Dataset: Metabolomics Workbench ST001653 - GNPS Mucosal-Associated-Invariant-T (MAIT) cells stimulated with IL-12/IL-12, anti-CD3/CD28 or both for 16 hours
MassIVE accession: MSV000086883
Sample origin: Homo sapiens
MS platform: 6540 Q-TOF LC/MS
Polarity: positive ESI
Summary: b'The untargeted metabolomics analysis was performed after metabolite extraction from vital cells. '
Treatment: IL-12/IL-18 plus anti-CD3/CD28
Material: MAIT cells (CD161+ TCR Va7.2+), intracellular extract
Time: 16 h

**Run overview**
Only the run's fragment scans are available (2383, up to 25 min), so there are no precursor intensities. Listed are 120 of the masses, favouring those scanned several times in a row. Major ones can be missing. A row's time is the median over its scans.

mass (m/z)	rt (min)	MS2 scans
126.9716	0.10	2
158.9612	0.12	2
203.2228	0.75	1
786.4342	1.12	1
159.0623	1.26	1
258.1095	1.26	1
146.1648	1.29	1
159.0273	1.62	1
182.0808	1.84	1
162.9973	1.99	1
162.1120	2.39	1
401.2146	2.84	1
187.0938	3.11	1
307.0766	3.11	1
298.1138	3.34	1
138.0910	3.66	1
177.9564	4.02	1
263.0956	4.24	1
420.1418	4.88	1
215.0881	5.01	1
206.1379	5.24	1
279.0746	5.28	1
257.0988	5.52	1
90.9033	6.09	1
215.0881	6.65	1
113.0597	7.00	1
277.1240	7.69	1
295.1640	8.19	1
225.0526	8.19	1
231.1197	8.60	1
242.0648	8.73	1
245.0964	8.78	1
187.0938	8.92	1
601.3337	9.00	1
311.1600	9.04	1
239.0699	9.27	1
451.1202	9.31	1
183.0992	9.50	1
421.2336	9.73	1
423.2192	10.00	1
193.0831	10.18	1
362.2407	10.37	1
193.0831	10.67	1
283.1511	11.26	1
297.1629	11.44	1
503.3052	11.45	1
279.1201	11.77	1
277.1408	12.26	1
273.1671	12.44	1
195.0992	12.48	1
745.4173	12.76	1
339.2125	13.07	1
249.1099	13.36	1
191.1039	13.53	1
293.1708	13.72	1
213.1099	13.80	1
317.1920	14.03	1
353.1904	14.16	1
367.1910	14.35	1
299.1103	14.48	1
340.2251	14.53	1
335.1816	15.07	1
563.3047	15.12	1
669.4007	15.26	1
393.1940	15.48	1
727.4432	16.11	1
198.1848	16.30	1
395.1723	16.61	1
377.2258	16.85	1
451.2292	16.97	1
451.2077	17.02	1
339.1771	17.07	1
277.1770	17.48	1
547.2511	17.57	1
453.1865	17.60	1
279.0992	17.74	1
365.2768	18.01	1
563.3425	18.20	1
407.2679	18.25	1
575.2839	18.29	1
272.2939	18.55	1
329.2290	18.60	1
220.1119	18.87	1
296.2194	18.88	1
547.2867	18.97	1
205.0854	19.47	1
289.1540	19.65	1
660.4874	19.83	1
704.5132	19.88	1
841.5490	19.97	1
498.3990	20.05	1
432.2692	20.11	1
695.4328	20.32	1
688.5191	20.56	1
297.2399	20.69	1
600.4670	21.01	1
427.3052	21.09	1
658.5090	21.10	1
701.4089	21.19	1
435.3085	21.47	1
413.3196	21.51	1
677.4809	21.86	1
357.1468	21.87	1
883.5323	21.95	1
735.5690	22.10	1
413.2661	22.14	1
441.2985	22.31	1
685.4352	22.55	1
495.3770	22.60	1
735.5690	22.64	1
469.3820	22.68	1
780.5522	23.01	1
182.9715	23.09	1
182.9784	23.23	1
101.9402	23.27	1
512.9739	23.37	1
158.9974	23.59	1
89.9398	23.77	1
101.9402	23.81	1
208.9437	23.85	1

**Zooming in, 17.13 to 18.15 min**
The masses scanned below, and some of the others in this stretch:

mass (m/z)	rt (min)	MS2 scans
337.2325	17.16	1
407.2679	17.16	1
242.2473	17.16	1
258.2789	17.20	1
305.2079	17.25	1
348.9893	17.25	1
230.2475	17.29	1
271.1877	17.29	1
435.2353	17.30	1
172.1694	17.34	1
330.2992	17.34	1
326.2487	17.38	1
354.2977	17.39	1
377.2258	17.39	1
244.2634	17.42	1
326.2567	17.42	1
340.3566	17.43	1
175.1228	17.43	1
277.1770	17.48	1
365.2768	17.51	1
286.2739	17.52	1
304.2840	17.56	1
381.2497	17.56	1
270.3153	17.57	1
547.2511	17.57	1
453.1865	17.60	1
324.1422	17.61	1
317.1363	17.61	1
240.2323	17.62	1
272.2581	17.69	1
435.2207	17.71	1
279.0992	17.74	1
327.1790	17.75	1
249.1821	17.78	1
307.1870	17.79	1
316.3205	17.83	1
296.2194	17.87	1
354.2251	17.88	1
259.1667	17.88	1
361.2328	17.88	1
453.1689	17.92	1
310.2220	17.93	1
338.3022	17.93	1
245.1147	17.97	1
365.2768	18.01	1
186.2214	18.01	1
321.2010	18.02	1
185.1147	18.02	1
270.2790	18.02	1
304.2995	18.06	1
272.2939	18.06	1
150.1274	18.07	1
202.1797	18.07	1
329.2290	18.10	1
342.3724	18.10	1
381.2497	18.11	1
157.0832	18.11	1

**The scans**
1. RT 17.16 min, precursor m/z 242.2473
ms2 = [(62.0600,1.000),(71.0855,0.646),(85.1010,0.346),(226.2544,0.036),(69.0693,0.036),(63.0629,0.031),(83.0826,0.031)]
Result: The ion is C15H32NO+.
Peak assignments: 85.1010 = C6H13+ (loss of C9H19NO); 71.0855 = C5H11+ (loss of C10H21NO); 62.0600 = C2H8NO+ (loss of C13H24)
Candidates for C15H31NO [M+H]+, with the chance of each: 13% 2-(tridec-1-enylamino)ethanol, CCCCCCCCCCCC=CNCCO; 87% none of these

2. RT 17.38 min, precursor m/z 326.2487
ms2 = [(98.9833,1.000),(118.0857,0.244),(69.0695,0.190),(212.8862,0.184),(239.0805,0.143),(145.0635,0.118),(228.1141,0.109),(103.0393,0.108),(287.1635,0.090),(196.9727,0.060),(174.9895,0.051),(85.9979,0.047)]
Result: Fragments with one fitting formula: 118.0857 C5H12NO2+, 103.0393 C4H7O3+, 69.0695 C5H9+. Formula: undetermined. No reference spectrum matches.

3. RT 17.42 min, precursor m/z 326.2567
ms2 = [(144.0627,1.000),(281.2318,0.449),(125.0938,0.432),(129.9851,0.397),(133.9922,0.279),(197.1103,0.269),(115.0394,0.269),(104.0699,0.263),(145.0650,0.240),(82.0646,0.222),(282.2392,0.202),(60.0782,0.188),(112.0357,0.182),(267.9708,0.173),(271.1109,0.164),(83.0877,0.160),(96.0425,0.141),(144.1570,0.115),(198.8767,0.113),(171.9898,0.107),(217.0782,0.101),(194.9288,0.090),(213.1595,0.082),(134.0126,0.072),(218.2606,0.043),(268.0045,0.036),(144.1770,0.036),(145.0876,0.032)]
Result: Fragments with one fitting formula: 115.0394 C5H7O3+, 104.0699 C4H10NO2+, 82.0646 C5H8N+. Formula: undetermined. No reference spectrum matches.

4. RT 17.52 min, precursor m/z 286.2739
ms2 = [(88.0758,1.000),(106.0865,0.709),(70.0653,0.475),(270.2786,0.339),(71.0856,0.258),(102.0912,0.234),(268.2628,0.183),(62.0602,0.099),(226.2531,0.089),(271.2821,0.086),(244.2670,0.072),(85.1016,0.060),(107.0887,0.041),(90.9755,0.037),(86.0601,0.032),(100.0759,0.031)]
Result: The ion is C17H36NO2+.
Peak assignments: 268.2628 = C17H34NO+ (loss of H2O); 226.2531 = C15H32N+ (loss of C2H4O2); 85.1016 = C6H13+; 71.0856 = C5H11+

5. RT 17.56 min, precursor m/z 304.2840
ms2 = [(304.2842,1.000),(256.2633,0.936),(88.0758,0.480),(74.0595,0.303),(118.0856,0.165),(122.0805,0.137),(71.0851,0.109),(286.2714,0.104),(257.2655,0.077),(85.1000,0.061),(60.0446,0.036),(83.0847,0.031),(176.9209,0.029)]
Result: The ion is C17H38NO3+. Likely class: Organonitrogen compounds.
Peak assignments: 304.2842 = C17H38NO3+ precursor; 256.2633 = C16H34NO+ (loss of CH4O2); 122.0805 = C4H12NO3+ (loss of C13H26); 118.0856 = C5H12NO2+ (loss of C12H26O); 88.0758 = C4H10NO+; 74.0595 = C3H8NO+; 71.0851 = C5H11+

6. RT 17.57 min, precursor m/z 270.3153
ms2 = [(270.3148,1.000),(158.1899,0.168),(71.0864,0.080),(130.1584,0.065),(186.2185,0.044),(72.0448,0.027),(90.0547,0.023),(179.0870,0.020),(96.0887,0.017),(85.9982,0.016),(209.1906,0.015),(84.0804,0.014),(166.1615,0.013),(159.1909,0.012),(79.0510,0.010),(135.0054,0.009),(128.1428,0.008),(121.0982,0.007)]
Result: The ion is C18H40N+. Likely class: Organonitrogen compounds.
Peak assignments: 270.3148 = C18H40N+ precursor; 158.1899 = C10H24N+ (loss of C8H16); 130.1584 = C8H20N+ (loss of C10H20); 128.1428 = C8H18N+ (loss of C10H22); 71.0864 = C5H11+ (loss of C13H29N)

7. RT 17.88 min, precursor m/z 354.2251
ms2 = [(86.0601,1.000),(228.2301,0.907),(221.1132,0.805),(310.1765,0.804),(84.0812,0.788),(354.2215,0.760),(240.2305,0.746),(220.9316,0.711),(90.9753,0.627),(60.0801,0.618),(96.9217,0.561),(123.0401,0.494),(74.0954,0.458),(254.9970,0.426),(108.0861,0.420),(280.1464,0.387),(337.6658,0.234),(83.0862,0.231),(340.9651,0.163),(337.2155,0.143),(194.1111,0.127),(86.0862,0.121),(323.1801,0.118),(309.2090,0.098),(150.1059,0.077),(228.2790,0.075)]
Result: Fragments with one fitting formula: 86.0601 C4H8NO+, 84.0812 C5H10N+, 83.0862 C6H11+, 74.0954 C4H12N+, 60.0801 C3H10N+. Formula: undetermined. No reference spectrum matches.

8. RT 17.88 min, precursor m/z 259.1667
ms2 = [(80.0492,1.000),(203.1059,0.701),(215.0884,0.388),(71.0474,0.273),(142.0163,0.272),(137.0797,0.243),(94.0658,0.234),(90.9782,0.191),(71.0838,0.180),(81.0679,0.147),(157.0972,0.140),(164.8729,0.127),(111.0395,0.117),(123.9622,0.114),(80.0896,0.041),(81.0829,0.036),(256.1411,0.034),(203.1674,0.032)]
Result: Fragments with one fitting formula: 94.0658 C6H8N+, 80.0492 C5H6N+. Formula: undetermined. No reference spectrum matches.

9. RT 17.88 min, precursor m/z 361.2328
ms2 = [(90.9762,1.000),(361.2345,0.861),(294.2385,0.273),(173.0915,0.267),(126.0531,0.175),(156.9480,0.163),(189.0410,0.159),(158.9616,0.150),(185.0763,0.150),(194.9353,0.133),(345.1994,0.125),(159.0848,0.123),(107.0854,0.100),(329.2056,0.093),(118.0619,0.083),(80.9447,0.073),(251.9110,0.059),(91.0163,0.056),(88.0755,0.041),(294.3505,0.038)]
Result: Fragments with one fitting formula: 173.0915 C7H13N2O3+, 107.0854 C8H11+. Formula: undetermined. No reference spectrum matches.

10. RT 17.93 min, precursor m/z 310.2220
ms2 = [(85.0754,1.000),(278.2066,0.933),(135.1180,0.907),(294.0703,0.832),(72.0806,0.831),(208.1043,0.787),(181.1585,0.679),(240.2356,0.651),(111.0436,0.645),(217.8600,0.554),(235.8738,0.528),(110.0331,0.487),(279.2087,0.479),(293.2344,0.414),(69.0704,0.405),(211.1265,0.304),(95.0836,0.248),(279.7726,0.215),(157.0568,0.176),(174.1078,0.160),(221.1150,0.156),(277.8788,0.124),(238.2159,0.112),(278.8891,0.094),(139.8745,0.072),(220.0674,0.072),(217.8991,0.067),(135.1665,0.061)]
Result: Fragments with one fitting formula: 85.0754 C4H9N2+, 72.0806 C4H10N+, 69.0704 C5H9+. Formula: undetermined. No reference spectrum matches.

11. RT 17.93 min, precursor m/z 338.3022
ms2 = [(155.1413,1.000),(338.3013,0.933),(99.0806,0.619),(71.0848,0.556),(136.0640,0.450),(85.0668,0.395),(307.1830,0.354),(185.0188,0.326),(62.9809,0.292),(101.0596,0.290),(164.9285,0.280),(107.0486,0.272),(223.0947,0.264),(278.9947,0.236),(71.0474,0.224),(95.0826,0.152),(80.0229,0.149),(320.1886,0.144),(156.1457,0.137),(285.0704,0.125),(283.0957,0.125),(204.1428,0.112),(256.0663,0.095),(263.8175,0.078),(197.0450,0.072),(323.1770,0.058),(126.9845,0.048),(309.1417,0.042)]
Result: Ion formula probably C19H41NNaO2+. This ion alone may not settle the call. Some main peaks are unassigned, so the spectrum may be mixed.

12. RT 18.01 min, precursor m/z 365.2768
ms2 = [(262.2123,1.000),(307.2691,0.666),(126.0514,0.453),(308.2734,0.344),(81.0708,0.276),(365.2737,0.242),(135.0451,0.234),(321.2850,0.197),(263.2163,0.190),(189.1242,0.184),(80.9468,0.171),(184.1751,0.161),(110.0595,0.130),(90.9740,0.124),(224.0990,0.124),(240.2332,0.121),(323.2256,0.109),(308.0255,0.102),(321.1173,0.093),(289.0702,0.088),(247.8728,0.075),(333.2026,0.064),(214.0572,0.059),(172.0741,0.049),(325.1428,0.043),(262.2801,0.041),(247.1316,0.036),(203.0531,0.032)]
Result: [M+Na]+ of C19H38N2O3; a weak lead is Lauramidopropyl betaine, CCCCCCCCCCCC(=O)NCCC[N+](C)(C)CC(=O)[O-] or something close to it.

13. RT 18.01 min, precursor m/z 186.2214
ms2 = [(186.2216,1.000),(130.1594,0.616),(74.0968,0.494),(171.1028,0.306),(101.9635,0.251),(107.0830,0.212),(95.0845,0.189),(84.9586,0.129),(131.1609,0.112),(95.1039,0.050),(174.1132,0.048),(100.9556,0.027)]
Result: The ion is C12H28N+.

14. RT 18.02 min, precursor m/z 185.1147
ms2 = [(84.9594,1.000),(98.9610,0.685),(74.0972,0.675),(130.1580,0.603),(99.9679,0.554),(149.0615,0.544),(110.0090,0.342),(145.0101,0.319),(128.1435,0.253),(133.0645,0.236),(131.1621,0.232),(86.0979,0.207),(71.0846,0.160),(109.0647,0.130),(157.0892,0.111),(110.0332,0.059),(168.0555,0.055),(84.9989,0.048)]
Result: Fragments with one fitting formula: 71.0846 C5H11+. Formula: undetermined. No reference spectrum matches.

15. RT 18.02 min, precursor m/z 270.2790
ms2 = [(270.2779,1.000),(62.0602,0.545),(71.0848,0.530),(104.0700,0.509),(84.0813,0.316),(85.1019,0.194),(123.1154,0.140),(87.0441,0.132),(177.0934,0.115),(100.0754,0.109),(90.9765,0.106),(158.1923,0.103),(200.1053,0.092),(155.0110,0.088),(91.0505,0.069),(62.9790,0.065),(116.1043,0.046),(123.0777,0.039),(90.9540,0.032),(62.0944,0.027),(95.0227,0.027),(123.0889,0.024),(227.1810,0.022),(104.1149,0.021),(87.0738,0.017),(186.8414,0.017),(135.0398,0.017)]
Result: C17H36NO+; most likely C17H35NO as [M+H]+. No structure assigned.
Peak assignments: 270.2779 = C17H36NO+ precursor; 100.0754 = C5H10NO+ (loss of C12H26); 85.1019 = C6H13+ (loss of C11H23NO); 84.0813 = C5H10N+ (loss of C12H26O); 71.0848 = C5H11+ (loss of C12H25NO); 62.0602 = C2H8NO+
Candidates for C17H35NO [M+H]+, with the chance of each: 36% Capsi-amide, CC(=O)NCCCCCCCCCCCCC(C)C; 3% N-[2-(cyclopropylmethoxy)ethyl]undecan-6-amine, CCCCCC(CCCCC)NCCOCC1CC1; 61% none of these

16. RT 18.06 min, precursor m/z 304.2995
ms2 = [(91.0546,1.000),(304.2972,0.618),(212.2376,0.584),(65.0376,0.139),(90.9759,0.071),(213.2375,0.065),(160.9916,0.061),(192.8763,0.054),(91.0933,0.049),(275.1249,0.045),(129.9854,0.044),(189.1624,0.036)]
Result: Formula candidates: C21H38N+, score 0.72. Assuming C21H38N+: fragment formulas: 212.2376 C14H30N+, 91.0546 C7H7+, 65.0376 C5H5+. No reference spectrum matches.

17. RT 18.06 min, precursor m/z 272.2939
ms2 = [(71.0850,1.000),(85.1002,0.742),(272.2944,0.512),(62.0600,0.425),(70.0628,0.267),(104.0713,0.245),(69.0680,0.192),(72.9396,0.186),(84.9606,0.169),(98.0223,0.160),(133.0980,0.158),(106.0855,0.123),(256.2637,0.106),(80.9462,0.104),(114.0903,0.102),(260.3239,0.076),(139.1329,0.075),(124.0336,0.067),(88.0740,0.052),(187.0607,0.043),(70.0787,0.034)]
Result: Ion formula probably C17H38NO+.
Peak assignments: 272.2944 = C17H38NO+ precursor; 256.2637 = C16H34NO+ (loss of CH4); 85.1002 = C6H13+ (loss of C11H25NO); 71.0850 = C5H11+; 62.0600 = C2H8NO+

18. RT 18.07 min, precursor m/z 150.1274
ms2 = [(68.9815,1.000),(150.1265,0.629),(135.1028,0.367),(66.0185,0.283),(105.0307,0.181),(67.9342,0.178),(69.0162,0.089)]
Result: Ion formula probably C10H16N+. A better scan would help confirm this. Some main peaks are unassigned, so the spectrum may be mixed.

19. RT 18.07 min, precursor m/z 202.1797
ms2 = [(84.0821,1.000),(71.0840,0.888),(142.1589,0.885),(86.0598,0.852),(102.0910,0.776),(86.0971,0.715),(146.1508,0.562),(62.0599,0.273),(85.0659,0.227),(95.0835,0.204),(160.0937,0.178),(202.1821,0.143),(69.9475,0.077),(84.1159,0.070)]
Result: The ion is C11H24NO2+.
Peak assignments: 202.1821 = C11H24NO2+ precursor; 142.1589 = C9H20N+ (loss of C2H4O2); 102.0910 = C5H12NO+ (loss of C6H12O); 86.0971 = C5H12N+ (loss of C6H12O2); 86.0598 = C4H8NO+ (loss of C7H16O); 62.0599 = C2H8NO+ (loss of C9H16O)

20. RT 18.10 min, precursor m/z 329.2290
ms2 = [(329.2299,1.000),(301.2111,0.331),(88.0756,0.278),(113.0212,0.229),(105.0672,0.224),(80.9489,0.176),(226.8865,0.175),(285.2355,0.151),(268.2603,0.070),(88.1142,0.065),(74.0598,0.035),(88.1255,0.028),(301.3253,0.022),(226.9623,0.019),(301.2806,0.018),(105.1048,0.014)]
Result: Fragments with one fitting formula: 88.0756 C4H10NO+, 74.0598 C3H8NO+. Formula: undetermined. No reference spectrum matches.

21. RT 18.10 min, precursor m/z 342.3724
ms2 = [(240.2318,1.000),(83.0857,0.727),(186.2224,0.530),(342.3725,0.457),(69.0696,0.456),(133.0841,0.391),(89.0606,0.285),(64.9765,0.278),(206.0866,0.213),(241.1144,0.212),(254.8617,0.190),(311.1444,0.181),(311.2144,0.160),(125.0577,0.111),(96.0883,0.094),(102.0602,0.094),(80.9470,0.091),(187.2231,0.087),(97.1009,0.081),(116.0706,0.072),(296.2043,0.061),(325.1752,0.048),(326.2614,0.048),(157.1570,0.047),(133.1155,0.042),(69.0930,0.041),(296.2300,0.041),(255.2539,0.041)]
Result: Ion formula probably C22H48NO+. A better scan would help confirm this. Some main peaks are unassigned, so the spectrum may be mixed.

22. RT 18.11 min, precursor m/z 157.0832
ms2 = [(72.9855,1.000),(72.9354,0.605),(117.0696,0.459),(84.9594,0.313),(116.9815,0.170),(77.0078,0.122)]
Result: Likely inorganic or metal-containing ion.

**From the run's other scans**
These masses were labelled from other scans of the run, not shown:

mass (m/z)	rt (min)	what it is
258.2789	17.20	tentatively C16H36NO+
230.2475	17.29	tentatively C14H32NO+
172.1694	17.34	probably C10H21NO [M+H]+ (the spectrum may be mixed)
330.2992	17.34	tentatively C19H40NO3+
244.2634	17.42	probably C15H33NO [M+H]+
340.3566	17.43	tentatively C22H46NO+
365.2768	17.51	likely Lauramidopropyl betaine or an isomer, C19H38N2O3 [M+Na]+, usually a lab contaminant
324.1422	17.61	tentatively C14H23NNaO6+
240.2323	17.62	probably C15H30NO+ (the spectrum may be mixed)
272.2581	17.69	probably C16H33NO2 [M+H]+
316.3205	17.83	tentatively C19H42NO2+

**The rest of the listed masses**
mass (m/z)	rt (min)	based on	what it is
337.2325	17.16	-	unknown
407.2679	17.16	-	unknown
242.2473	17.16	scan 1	C15H32NO+
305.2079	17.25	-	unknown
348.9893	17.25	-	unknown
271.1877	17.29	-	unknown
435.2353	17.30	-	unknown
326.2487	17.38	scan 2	unknown
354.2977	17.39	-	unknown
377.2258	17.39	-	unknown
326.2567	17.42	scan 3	unknown
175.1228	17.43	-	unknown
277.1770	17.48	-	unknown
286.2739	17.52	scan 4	C17H36NO2+
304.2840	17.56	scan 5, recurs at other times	C17H38NO3+ (perhaps background, or a peak's tail)
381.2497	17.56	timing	probably [M+K]+ of the molecule that gives 365.2768 (likely Lauramidopropyl betaine or an isomer), usually a lab contaminant
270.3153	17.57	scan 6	C18H40N+
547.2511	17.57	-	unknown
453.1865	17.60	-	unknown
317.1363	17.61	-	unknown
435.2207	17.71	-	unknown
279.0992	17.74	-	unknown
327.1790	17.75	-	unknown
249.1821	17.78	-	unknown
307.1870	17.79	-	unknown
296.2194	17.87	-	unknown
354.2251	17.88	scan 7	unknown
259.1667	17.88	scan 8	unknown
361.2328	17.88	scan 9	unknown
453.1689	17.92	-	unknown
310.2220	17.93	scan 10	unknown
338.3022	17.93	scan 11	tentatively C19H41NNaO2+ (the spectrum may be mixed)
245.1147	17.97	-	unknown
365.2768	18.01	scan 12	tentatively Lauramidopropyl betaine or an isomer, C19H38N2O3 [M+Na]+, usually a lab contaminant
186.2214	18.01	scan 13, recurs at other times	probably C12H28N+ (perhaps background, or a peak's tail)
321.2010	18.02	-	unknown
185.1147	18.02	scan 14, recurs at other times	unknown (perhaps background, or a peak's tail)
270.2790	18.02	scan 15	probably C17H35NO [M+H]+
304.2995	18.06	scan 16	unknown
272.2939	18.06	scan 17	tentatively C17H38NO+
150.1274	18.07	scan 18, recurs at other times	tentatively C10H16N+ (the spectrum may be mixed) (perhaps background, or a peak's tail)
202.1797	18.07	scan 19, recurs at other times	C11H24NO2+ (perhaps background, or a peak's tail)
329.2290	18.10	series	likely an ethoxylated polymer, in a series 44.026 Da apart in neutral mass
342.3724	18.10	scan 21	tentatively C22H48NO+ (the spectrum may be mixed)
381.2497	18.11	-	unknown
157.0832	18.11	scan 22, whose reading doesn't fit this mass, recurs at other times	unknown (perhaps background, or a peak's tail)

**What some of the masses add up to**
- At 17.51 min, 2 masses probably come from one molecule, likely Lauramidopropyl betaine or an isomer (C19H38N2O3), usually a lab contaminant: 365.2768 [M+Na]+ and 381.2497 [M+K]+.